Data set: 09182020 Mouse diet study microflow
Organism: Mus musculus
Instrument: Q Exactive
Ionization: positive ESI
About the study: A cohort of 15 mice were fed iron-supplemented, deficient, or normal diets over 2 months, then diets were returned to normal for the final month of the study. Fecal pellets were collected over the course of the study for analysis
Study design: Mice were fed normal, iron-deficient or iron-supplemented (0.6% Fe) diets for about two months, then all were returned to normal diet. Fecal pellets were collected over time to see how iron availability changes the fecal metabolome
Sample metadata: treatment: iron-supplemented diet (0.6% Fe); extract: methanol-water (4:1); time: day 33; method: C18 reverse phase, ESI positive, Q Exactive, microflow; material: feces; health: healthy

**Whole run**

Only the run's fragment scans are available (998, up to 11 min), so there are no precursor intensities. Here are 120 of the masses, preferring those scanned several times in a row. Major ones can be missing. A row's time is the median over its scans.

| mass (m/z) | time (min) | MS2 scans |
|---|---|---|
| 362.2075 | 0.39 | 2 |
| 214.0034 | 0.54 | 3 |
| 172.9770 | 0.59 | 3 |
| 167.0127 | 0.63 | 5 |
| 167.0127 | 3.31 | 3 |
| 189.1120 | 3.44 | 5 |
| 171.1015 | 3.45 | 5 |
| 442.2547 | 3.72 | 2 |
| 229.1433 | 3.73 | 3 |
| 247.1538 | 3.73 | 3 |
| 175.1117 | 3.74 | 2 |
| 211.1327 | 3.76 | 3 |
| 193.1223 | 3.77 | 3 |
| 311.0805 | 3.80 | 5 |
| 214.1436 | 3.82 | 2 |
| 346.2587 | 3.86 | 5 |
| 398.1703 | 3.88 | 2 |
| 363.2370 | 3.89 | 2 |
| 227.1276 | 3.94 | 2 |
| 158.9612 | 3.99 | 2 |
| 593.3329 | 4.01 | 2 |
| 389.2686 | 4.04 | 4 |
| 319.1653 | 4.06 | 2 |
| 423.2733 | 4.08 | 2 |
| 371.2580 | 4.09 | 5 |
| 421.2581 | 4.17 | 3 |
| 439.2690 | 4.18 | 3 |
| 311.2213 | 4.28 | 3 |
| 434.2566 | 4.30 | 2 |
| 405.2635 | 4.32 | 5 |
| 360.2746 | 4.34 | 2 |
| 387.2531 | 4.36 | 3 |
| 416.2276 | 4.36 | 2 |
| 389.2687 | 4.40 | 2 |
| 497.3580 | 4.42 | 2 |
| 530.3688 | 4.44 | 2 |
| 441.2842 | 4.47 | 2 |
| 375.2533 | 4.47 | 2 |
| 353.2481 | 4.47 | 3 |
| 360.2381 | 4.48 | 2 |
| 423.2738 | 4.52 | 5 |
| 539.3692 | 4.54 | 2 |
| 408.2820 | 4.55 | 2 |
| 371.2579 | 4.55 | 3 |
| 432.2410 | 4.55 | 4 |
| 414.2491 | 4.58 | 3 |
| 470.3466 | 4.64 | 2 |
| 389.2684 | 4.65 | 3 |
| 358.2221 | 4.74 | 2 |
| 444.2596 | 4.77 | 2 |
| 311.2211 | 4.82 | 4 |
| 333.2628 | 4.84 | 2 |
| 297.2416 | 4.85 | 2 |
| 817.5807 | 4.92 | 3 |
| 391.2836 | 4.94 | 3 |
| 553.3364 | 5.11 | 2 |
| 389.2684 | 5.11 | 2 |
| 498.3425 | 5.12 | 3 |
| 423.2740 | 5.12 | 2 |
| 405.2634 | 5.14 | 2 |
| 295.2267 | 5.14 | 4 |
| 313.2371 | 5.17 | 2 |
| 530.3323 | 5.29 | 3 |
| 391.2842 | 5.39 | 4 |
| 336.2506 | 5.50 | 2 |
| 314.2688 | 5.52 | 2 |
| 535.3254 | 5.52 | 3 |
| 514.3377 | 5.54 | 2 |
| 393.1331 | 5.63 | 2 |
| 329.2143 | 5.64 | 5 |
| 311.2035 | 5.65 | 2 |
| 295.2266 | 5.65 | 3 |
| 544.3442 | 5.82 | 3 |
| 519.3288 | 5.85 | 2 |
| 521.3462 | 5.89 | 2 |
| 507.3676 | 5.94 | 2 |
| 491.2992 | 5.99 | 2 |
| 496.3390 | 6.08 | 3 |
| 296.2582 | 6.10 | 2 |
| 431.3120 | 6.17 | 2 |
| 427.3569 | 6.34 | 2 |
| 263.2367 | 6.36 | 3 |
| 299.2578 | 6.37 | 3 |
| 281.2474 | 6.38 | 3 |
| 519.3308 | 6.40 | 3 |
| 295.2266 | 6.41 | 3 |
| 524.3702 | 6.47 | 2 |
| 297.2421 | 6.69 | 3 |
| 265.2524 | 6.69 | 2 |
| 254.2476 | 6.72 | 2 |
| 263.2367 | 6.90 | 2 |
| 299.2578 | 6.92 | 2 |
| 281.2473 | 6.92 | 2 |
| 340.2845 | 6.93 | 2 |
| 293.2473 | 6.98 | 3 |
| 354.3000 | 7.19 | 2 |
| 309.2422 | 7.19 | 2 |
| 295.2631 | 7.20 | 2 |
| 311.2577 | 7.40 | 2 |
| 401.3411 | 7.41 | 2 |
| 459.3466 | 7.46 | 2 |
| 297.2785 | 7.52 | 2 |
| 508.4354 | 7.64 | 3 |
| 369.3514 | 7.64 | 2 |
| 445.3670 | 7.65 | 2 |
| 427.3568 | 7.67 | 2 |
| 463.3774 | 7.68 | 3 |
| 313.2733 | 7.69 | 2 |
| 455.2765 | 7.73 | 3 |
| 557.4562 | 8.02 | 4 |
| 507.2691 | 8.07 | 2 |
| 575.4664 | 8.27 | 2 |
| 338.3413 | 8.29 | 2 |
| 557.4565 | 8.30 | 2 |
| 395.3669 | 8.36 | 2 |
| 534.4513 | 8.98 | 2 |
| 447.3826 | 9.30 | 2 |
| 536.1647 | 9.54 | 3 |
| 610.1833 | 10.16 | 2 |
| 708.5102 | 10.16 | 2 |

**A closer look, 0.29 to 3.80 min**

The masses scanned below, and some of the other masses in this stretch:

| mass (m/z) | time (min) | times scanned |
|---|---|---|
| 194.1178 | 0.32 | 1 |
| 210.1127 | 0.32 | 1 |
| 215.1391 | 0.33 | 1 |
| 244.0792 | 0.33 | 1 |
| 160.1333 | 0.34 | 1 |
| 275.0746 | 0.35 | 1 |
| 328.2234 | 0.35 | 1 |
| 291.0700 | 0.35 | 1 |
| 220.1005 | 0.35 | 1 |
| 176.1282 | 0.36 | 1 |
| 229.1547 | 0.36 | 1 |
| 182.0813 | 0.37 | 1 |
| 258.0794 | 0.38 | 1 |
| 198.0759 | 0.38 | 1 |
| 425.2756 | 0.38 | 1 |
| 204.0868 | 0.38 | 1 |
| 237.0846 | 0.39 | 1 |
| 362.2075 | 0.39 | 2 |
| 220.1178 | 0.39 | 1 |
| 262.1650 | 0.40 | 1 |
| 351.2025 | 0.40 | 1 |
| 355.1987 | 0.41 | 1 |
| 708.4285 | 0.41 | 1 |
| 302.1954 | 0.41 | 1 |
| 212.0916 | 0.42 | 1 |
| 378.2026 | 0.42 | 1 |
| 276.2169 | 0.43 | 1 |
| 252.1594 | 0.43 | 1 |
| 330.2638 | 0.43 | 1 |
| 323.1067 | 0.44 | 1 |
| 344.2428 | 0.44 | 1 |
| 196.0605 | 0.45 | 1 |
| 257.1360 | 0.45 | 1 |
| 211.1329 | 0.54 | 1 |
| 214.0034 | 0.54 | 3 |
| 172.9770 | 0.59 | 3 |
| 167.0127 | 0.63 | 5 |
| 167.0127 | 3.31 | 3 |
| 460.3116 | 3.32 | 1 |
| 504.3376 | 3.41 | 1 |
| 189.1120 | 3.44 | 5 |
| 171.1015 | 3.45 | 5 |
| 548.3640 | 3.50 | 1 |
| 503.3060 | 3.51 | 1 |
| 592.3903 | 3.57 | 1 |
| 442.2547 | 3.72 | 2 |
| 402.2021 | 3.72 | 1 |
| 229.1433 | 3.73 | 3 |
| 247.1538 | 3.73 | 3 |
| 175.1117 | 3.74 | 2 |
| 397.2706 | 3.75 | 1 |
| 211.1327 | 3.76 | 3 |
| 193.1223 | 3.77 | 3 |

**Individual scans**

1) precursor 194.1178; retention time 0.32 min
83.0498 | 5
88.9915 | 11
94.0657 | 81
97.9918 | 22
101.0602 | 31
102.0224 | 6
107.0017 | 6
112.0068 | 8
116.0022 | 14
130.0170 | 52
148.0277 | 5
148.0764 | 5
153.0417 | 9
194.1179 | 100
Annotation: Ion formula probably C11H16NO2+. This spectrum alone may not be enough to confirm it.

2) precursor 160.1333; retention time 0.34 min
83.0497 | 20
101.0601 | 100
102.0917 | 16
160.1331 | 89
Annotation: Ion C8H18NO2+, likely [M]+ of C8H18NO2; structure open. Estimated probability 0.71.
Ranked candidates for C8H18NO2 [M]+: (2-hydroxy-4-oxopentyl)-trimethylazanium, CC(=O)CC(O)C[N+](C)(C)C 46% | other 54%
Annotated peaks: m/z 83.0497 C5H7O+ | m/z 101.0601 C5H9O2+ | m/z 102.0917 C5H12NO+ | m/z 160.1331 C8H18NO2+ precursor

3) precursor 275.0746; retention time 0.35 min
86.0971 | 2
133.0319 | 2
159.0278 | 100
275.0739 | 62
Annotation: Tentative formulas, best first: C10H12N4NaO4+, score 0.09. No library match.

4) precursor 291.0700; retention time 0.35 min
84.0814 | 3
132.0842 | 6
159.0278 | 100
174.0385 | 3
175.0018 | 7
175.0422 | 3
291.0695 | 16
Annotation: Likely Inosine, O=c1nc[nH]c2c1ncn2C1OC(CO)C(O)C1O (C10H12N4O5, [M+Na]+). Estimated probability 0.81. Class: Purine nucleosides.
Ranked candidates for C10H12N4O5 [M+Na]+: Inosine, O=c1nc[nH]c2c1ncn2C1OC(CO)C(O)C1O 81% | other 19%
Annotated peaks: m/z 159.0278 C5H4N4NaO+ | m/z 291.0695 C10H12N4NaO5+ precursor

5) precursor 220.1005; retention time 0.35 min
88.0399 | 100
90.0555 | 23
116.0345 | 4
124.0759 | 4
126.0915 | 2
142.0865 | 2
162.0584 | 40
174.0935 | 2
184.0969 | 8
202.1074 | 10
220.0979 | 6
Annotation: Ion C9H18NO3S+, likely [M+H]+ of C9H17NO3S; structure open. Estimated probability 0.82. Class: Carboxylic acids and derivatives.
Ranked candidates for C9H17NO3S [M+H]+: CSCCC(NCCC(C)=O)C(=O)O (in silico) 17% | CC(=O)CC(C)NC(CCS)C(=O)O 13% | other 70%
Annotated peaks: m/z 88.0399 C3H6NO2+ | m/z 90.0555 C3H8NO2+ | m/z 162.0584 C6H12NO2S+ | m/z 184.0969 C9H14NO3+

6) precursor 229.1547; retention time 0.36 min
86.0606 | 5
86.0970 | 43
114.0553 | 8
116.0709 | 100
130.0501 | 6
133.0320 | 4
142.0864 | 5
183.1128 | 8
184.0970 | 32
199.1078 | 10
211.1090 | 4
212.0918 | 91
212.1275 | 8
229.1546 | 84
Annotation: Tentatively H-Ile-Pro-OH, CCC(C)C(N)C(=O)N1CCCC1C(=O)O or a related isomer (C11H20N2O3, [M+H]+). Estimated probability 0.52. Class: Carboxylic acids and derivatives.
Annotated peaks: m/z 86.0606 C4H8NO+ | m/z 86.0970 C5H12N+ | m/z 114.0553 C5H8NO2+ | m/z 116.0709 C5H10NO2+ | m/z 130.0501 C5H8NO3+ | m/z 142.0864 C7H12NO2+ | m/z 183.1128 C9H15N2O2+ | m/z 184.0970 C9H14NO3+ | m/z 199.1078 C9H15N2O3+ | m/z 229.1546 C11H21N2O3+ precursor

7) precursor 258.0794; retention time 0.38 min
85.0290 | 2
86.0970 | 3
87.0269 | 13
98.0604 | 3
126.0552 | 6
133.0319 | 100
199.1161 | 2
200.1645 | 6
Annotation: Tentative formulas, best first: C11H16NO4S+, score 0.85. If C11H16NO4S+: assigned product ions: 133.0319 C5H9O2S+, 126.0552 C6H8NO2+, 87.0269 C4H7S+. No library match.

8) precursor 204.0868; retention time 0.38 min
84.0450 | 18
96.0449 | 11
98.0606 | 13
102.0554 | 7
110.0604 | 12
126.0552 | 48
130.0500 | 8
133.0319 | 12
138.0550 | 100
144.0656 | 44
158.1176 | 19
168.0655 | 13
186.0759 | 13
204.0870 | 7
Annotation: Ion C8H14NO5+, likely [M+H]+ of C8H13NO5; structure open. Estimated probability 0.79.
Ranked candidates for C8H13NO5 [M+H]+: N2-Acetyl-aminoadipate, CC(=O)NC(CCCC(=O)O)C(=O)O 21% | other 79%
Annotated peaks: m/z 84.0450 C4H6NO+ | m/z 96.0449 C5H6NO+ | m/z 98.0606 C5H8NO+ | m/z 102.0554 C4H8NO2+ | m/z 110.0604 C6H8NO+ | m/z 126.0552 C6H8NO2+ | m/z 130.0500 C5H8NO3+ | m/z 138.0550 C7H8NO2+ | m/z 144.0656 C6H10NO3+ | m/z 168.0655 C8H10NO3+ | m/z 186.0759 C8H12NO4+ | m/z 204.0870 C8H14NO5+ precursor

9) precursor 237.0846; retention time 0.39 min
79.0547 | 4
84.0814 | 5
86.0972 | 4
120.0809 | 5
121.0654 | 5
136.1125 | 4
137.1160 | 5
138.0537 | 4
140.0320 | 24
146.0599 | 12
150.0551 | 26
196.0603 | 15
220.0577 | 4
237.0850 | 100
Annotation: Ion formula probably C9H14N2NaO4+. This spectrum alone may not be enough to confirm it. Estimated probability 0.66.
Annotated peaks: m/z 79.0547 C6H7+ | m/z 84.0814 C5H10N+ | m/z 86.0972 C5H12N+ | m/z 120.0809 C8H10N+ | m/z 121.0654 C8H9O+ | m/z 138.0537 C5H9NNaO2+ | m/z 140.0320 C4H7NNaO3+ | m/z 146.0599 C9H8NO+ | m/z 150.0551 C8H8NO2+ | m/z 196.0603 C9H10NO4+ | m/z 220.0577 C9H11NNaO4+ | m/z 237.0850 C9H14N2NaO4+ precursor

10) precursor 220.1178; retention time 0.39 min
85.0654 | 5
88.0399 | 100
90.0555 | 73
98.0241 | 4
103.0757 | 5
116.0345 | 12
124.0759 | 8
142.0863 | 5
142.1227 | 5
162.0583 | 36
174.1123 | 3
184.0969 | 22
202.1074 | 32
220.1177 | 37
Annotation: [M+H]+ of C9H17NO5; best candidate, uncertain: pantothenic acid, CC(C)(CO)C(O)C(=O)NCCC(=O)O. Estimated probability 0.65. Class: Organooxygen compounds.
Ranked candidates for C9H17NO5 [M+H]+: pantothenic acid, CC(C)(CO)C(O)C(=O)NCCC(=O)O 65% | other 35%
Annotated peaks: m/z 85.0654 C5H9O+ | m/z 88.0399 C3H6NO2+ | m/z 90.0555 C3H8NO2+ | m/z 98.0241 C4H4NO2+ | m/z 103.0757 C5H11O2+ | m/z 116.0345 C4H6NO3+ | m/z 124.0759 C7H10NO+ | m/z 142.0863 C7H12NO2+ | m/z 142.1227 C8H16NO+ | m/z 184.0969 C9H14NO3+ | m/z 202.1074 C9H16NO4+ | m/z 220.1177 C9H18NO5+ precursor

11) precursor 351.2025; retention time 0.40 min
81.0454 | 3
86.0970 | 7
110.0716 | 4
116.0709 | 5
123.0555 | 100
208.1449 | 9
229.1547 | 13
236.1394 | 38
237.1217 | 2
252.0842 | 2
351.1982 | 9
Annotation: Ion C17H27N4O4+, likely [M+H]+ of C17H26N4O4; structure open. Estimated probability 0.79. Class: Carboxylic acids and derivatives.
Annotated peaks: m/z 86.0970 C5H12N+ | m/z 110.0716 C5H8N3+ | m/z 116.0709 C5H10NO2+ | m/z 123.0555 C6H7N2O+ | m/z 208.1449 C11H18N3O+ | m/z 229.1547 C11H21N2O3+ | m/z 236.1394 C12H18N3O2+

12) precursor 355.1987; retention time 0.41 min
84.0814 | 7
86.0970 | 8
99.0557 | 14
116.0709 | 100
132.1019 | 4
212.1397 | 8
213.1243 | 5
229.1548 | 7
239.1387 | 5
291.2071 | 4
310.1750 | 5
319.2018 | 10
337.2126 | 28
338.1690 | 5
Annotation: Ion formula probably C16H27N4O5+. Estimated probability 0.65.
Annotated peaks: m/z 84.0814 C5H10N+ | m/z 86.0970 C5H12N+ | m/z 99.0557 C4H7N2O+ | m/z 116.0709 C5H10NO2+ | m/z 132.1019 C6H14NO2+ | m/z 212.1397 C10H18N3O2+ | m/z 213.1243 C10H17N2O3+ | m/z 229.1548 C11H21N2O3+ | m/z 239.1387 C12H19N2O3+

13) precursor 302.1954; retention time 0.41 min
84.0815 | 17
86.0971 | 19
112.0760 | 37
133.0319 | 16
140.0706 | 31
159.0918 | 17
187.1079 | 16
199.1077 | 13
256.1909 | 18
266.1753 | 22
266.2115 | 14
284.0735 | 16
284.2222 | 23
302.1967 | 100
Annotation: Ion formula probably C15H28NO5+. Estimated probability 0.59.
Annotated peaks: m/z 84.0815 C5H10N+ | m/z 86.0971 C5H12N+ | m/z 112.0760 C6H10NO+ | m/z 140.0706 C7H10NO2+ | m/z 256.1909 C14H26NO3+ | m/z 266.1753 C15H24NO3+ | m/z 302.1967 C15H28NO5+ precursor

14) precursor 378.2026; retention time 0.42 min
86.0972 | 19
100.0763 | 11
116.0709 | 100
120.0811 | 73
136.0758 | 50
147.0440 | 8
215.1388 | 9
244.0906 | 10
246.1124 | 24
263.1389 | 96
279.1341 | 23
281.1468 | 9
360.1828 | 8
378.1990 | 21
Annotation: Ion formula probably C19H28N3O5+. Estimated probability 0.66. Class: Carboxylic acids and derivatives.
Annotated peaks: m/z 86.0972 C5H12N+ | m/z 100.0763 C5H10NO+ | m/z 116.0709 C5H10NO2+ | m/z 120.0811 C8H10N+ | m/z 136.0758 C8H10NO+ | m/z 147.0440 C9H7O2+ | m/z 215.1388 C10H19N2O3+ | m/z 246.1124 C14H16NO3+ | m/z 263.1389 C14H19N2O3+ | m/z 279.1341 C14H19N2O4+ | m/z 378.1990 C19H28N3O5+ precursor

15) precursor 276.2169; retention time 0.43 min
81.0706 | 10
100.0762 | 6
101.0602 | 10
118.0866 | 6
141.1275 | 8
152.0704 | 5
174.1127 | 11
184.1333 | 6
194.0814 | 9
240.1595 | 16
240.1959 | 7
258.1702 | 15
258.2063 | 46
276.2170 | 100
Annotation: Ion C14H30NO4+, likely [M+H]+ of C14H29NO4; structure open. A better scan would help confirm this. Estimated probability 0.79.
Annotated peaks: m/z 81.0706 C6H9+ | m/z 100.0762 C5H10NO+ | m/z 101.0602 C5H9O2+ | m/z 118.0866 C5H12NO2+ | m/z 141.1275 C9H17O+ | m/z 174.1127 C8H16NO3+ | m/z 240.1959 C14H26NO2+ | m/z 258.2063 C14H28NO3+ | m/z 276.2170 C14H30NO4+ precursor

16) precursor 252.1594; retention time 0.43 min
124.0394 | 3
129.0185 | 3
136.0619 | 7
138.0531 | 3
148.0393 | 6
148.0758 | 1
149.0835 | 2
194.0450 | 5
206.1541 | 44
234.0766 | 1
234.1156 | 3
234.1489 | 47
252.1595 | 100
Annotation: Ion C14H22NO3+, likely [M+H]+ of C14H21NO3; structure open. Estimated probability 0.90.
Ranked candidates for C14H21NO3 [M+H]+: CC(C)CC(NCCc1ccc(O)cc1)C(=O)O 10% | 8-(5-hydroxy-6-methyl-2-pyridinyl)octanoic acid, Cc1nc(CCCCCCCC(=O)O)ccc1O 6% | 2-[(2-hydroxy-2-phenylethyl)amino]-4-methylpentanoic acid, CC(C)CC(NCC(O)c1ccccc1)C(=O)O 5% | other 79%
Annotated peaks: m/z 124.0394 C6H6NO2+ | m/z 206.1541 C13H20NO+ | m/z 234.1489 C14H20NO2+ | m/z 252.1595 C14H22NO3+ precursor

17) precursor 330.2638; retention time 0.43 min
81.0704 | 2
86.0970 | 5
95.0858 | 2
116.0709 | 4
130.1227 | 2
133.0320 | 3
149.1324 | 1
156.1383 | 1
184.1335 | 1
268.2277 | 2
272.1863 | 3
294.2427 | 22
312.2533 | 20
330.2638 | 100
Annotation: Ion C18H36NO4+, likely [M+H]+ of C18H35NO4; structure open. Estimated probability 0.81.
Annotated peaks: m/z 81.0704 C6H9+ | m/z 86.0970 C5H12N+ | m/z 95.0858 C7H11+ | m/z 116.0709 C5H10NO2+ | m/z 130.1227 C7H16NO+ | m/z 149.1324 C11H17+ | m/z 156.1383 C9H18NO+ | m/z 184.1335 C10H18NO2+ | m/z 268.2277 C16H30NO2+ | m/z 272.1863 C14H26NO4+ | m/z 294.2427 C18H32NO2+ | m/z 312.2533 C18H34NO3+ | m/z 330.2638 C18H36NO4+ precursor

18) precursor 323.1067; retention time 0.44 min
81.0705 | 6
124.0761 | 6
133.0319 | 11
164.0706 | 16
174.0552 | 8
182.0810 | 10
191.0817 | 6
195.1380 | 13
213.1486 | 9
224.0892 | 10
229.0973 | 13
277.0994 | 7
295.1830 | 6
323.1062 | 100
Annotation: Small ions: 124.0761 C7H10NO+, 81.0705 C6H9+. Tentative formulas, best first: C15H19N2O4S+, score 0.12. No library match.

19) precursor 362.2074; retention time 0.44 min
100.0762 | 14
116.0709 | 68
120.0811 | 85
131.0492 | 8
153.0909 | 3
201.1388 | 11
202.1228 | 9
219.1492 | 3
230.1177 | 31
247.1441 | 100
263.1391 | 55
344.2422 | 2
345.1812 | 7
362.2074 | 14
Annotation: Tentatively Val-Phe-Pro, CC(C)C(N)C(=O)NC(Cc1ccccc1)C(=O)N1CCCC1C(=O)O or a related isomer (C19H27N3O4, [M+H]+). Estimated probability 0.52. Class: Carboxylic acids and derivatives.
Annotated peaks: m/z 100.0762 C5H10NO+ | m/z 116.0709 C5H10NO2+ | m/z 120.0811 C8H10N+ | m/z 131.0492 C9H7O+ | m/z 201.1388 C13H17N2+ | m/z 202.1228 C13H16NO+ | m/z 230.1177 C14H16NO2+ | m/z 247.1441 C14H19N2O2+ | m/z 263.1391 C14H19N2O3+ | m/z 345.1812 C19H25N2O4+ | m/z 362.2074 C19H28N3O4+ precursor

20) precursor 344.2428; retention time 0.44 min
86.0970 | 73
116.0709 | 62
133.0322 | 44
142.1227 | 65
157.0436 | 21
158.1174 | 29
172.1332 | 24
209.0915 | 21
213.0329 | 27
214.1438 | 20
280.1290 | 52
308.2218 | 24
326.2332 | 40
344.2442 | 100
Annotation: Ion formula C18H34NO5+; adduct and structure open. Estimated probability 0.97.
Annotated peaks: m/z 86.0970 C5H12N+ | m/z 116.0709 C5H10NO2+ | m/z 142.1227 C8H16NO+ | m/z 158.1174 C8H16NO2+ | m/z 172.1332 C9H18NO2+ | m/z 214.1438 C11H20NO3+ | m/z 308.2218 C18H30NO3+ | m/z 326.2332 C18H32NO4+ | m/z 344.2442 C18H34NO5+ precursor

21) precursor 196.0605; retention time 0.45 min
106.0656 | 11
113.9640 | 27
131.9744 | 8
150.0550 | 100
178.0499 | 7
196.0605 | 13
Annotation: Ion formula C9H10NO4+; adduct and structure open. Estimated probability 0.96.
Annotated peaks: m/z 106.0656 C7H8N+ | m/z 150.0550 C8H8NO2+ | m/z 178.0499 C9H8NO3+ | m/z 196.0605 C9H10NO4+ precursor

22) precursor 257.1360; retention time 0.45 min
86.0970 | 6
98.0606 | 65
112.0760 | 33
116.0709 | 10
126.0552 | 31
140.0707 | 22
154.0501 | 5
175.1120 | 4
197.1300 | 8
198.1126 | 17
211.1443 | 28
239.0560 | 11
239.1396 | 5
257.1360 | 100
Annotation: Small ions: 112.0760 C6H10NO+, 98.0606 C5H8NO+, 86.0970 C5H12N+. Formula: undetermined. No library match.

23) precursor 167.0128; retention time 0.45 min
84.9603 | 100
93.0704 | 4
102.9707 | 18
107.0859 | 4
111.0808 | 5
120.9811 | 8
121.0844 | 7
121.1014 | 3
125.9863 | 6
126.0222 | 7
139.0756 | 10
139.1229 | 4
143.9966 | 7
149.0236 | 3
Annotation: Reads as inorganic or metal-containing ion. Estimated probability 0.80.

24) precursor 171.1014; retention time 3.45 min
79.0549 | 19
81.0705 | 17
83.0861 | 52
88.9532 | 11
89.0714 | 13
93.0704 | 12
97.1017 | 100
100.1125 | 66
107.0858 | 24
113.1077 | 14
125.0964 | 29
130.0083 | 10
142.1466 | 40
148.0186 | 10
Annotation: Ion formula C9H15O3+; adduct and structure open. Estimated probability 1.00.
Ranked candidates: Azelaic acid, O=C(O)CCCCCCCC(=O)O as [M+H-H2O]+ 21% | oxecane-2,10-dione, O=C1CCCCCCCC(=O)O1 as [M+H]+ 6% | other 73%
Annotated peaks: m/z 79.0549 C6H7+ | m/z 81.0705 C6H9+ | m/z 83.0861 C6H11+ | m/z 93.0704 C7H9+ | m/z 97.1017 C7H13+ | m/z 107.0858 C8H11+ | m/z 125.0964 C8H13O+

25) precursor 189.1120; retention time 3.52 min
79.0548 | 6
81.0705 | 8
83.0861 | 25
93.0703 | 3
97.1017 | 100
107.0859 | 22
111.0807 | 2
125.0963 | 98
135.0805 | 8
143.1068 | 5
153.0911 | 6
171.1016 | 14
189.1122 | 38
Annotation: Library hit: Azelaic acid; C9H16O4; [M+H]+; O=C(O)CCCCCCCC(=O)O. A positional isomer or stereoisomer could give the same spectrum. Compound class: Lipids and lipid-like molecules > Fatty Acyls.
Annotated peaks: m/z 79.0548 C6H7+ | m/z 81.0705 C6H9+ | m/z 83.0861 C6H11+ | m/z 93.0703 C7H9+ | m/z 97.1017 C7H13+ | m/z 107.0859 C8H11+ | m/z 111.0807 C7H11O+ | m/z 125.0963 C8H13O+ | m/z 135.0805 C9H11O+ | m/z 143.1068 C8H15O2+ | m/z 153.0911 C9H13O2+ | m/z 171.1016 C9H15O3+ | m/z 189.1122 C9H17O4+ precursor

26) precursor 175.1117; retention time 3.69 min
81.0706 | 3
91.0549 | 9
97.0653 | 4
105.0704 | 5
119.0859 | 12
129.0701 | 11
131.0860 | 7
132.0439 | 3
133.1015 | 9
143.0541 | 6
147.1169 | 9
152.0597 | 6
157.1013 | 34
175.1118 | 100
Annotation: Ion formula C12H15O+; adduct and structure open. May be an in-source fragment. Estimated probability 1.00.
Annotated peaks: m/z 81.0706 C6H9+ | m/z 91.0549 C7H7+ | m/z 97.0653 C6H9O+ | m/z 105.0704 C8H9+ | m/z 119.0859 C9H11+ | m/z 129.0701 C10H9+ | m/z 131.0860 C10H11+ | m/z 157.1013 C12H13+ | m/z 175.1118 C12H15O+ precursor

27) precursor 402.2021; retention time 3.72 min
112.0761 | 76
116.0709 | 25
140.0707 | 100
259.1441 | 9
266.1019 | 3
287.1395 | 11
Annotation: Ion C21H28N3O5+, likely [M+H]+ of C21H27N3O5; structure open. Estimated probability 1.00. Class: Polypeptides.
Ranked candidates for C21H27N3O5 [M+H]+: CC(=O)N1CCCC1C(=O)NC(Cc1ccccc1)C(=O)N1CCCC1C(=O)O (in silico) 20% | other 80%
Annotated peaks: m/z 112.0761 C6H10NO+ | m/z 116.0709 C5H10NO2+ | m/z 140.0707 C7H10NO2+ | m/z 259.1441 C15H19N2O2+ | m/z 287.1395 C16H19N2O3+

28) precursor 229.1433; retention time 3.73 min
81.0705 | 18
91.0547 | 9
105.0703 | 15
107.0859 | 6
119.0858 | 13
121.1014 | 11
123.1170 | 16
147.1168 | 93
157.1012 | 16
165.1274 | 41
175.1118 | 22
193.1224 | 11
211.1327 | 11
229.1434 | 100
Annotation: C12H20O4, [M+H]+: FA 12:2;O2 or an isomer (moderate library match). Only the carbons, unsaturation and extra oxygens of the chain are known. Belongs to fatty acid.
Annotated peaks: m/z 81.0705 C6H9+ | m/z 91.0547 C7H7+ | m/z 105.0703 C8H9+ | m/z 107.0859 C8H11+ | m/z 119.0858 C9H11+ | m/z 123.1170 C9H15+ | m/z 157.1012 C12H13+ | m/z 165.1274 C11H17O+ | m/z 175.1118 C12H15O+ | m/z 193.1224 C12H17O2+ | m/z 229.1434 C12H21O4+ precursor

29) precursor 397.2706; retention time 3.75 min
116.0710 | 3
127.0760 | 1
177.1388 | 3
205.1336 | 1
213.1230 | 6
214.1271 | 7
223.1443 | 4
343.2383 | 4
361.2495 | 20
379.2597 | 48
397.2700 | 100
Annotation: Ion formula C21H37N2O5+; adduct and structure open. Estimated probability 0.93.
Annotated peaks: m/z 116.0710 C5H10NO2+ | m/z 177.1388 C11H17N2+ | m/z 213.1230 C10H17N2O3+ | m/z 223.1443 C12H19N2O2+ | m/z 343.2383 C21H31N2O2+ | m/z 361.2495 C21H33N2O3+ | m/z 379.2597 C21H35N2O4+ | m/z 397.2700 C21H37N2O5+ precursor

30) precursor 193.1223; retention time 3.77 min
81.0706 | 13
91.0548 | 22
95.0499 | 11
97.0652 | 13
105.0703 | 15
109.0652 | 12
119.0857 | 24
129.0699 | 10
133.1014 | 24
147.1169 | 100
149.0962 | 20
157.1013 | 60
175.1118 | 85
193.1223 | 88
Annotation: Appears at about the same time as scan 28, and together they fit one molecule, C12H20O4, as [M+H]+ there and [M+H-2H2O]+ here. The ion is then C12H17O2+.
Annotated peaks: m/z 81.0706 C6H9+ | m/z 91.0548 C7H7+ | m/z 95.0499 C6H7O+ | m/z 97.0652 C6H9O+ | m/z 105.0703 C8H9+ | m/z 109.0652 C7H9O+ | m/z 119.0857 C9H11+ | m/z 129.0699 C10H9+ | m/z 149.0962 C10H13O+ | m/z 157.1013 C12H13+ | m/z 175.1118 C12H15O+ | m/z 193.1223 C12H17O2+ precursor

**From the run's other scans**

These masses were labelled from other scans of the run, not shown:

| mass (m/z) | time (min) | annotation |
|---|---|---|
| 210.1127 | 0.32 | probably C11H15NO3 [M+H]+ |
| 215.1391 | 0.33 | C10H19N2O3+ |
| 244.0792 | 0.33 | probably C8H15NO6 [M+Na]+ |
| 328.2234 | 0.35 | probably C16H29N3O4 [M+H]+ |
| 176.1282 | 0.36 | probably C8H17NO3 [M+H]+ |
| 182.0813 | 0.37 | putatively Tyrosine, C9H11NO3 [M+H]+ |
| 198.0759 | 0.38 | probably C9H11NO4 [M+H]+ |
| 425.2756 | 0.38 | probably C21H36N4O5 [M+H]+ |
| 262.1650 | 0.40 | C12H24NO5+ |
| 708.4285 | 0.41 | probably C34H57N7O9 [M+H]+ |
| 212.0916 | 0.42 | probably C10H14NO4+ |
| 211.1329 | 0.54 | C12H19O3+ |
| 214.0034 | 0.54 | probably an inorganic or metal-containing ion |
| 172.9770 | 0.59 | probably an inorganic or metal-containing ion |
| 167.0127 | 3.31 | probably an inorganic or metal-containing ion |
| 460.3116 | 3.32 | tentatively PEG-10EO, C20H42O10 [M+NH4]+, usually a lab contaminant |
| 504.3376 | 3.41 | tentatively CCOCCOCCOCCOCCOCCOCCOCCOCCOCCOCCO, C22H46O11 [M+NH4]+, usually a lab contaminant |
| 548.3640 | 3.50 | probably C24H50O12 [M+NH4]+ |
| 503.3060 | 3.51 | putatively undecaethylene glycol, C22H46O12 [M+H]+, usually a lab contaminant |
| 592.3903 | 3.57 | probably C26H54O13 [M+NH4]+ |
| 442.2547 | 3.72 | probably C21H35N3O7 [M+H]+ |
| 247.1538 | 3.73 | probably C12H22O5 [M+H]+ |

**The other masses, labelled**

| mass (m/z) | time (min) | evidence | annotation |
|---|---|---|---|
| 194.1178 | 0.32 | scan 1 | tentatively C11H16NO2+ |
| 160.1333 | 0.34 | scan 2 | probably C8H18NO2 [M]+ |
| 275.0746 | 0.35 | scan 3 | unassigned |
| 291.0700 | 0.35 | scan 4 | likely Inosine, C10H12N4O5 [M+Na]+ |
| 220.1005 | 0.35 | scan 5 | probably C9H17NO3S [M+H]+ |
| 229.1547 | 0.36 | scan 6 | tentatively H-Ile-Pro-OH or an isomer, C11H20N2O3 [M+H]+ |
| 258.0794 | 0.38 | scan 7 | unassigned |
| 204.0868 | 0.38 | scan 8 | probably C8H13NO5 [M+H]+ |
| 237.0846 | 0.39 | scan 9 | tentatively C9H14N2NaO4+ |
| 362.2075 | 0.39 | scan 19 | tentatively Val-Phe-Pro or an isomer, C19H27N3O4 [M+H]+ |
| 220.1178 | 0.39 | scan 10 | tentatively pantothenic acid, C9H17NO5 [M+H]+ |
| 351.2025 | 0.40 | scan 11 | probably C17H26N4O4 [M+H]+ |
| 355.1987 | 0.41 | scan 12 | tentatively C16H27N4O5+ |
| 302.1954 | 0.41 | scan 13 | tentatively C15H28NO5+ |
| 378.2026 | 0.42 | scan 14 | tentatively C19H28N3O5+ |
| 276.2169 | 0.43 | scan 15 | probably C14H29NO4 [M+H]+ |
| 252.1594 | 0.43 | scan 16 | probably C14H21NO3 [M+H]+ |
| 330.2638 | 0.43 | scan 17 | probably C18H35NO4 [M+H]+ |
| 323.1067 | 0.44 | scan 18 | unassigned |
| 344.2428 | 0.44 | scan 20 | C18H34NO5+ |
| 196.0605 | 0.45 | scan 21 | C9H10NO4+ |
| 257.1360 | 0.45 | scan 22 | unassigned |
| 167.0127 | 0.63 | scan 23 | probably an inorganic or metal-containing ion |
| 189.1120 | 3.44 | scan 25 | putatively Azelaic acid, C9H16O4 [M+H]+ |
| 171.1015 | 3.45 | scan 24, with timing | probably [M+H-H2O]+ of the molecule that gives 189.1120 (putatively Azelaic acid) |
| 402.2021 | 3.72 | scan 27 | probably C21H27N3O5 [M+H]+ |
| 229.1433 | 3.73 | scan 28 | tentatively FA 12:2;O2 or an isomer, C12H20O4 [M+H]+ |
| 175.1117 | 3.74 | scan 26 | C12H15O+ |
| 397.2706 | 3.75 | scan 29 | C21H37N2O5+ |
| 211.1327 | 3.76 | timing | probably [M+H-H2O]+ of the molecule that gives 229.1433 (tentatively FA 12:2;O2 or an isomer) |
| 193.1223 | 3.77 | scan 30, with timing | probably [M+H-2H2O]+ of the molecule that gives 229.1433 (tentatively FA 12:2;O2 or an isomer) |

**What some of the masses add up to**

- At 3.44 min, 2 masses probably come from one molecule, putatively Azelaic acid (C9H16O4): 189.1120 [M+H]+ and 171.1015 [M+H-H2O]+.
- At 3.73 min, 3 masses probably come from one molecule, tentatively FA 12:2;O2 or an isomer (C12H20O4): 229.1433 [M+H]+, 211.1327 [M+H-H2O]+ and 193.1223 [M+H-2H2O]+.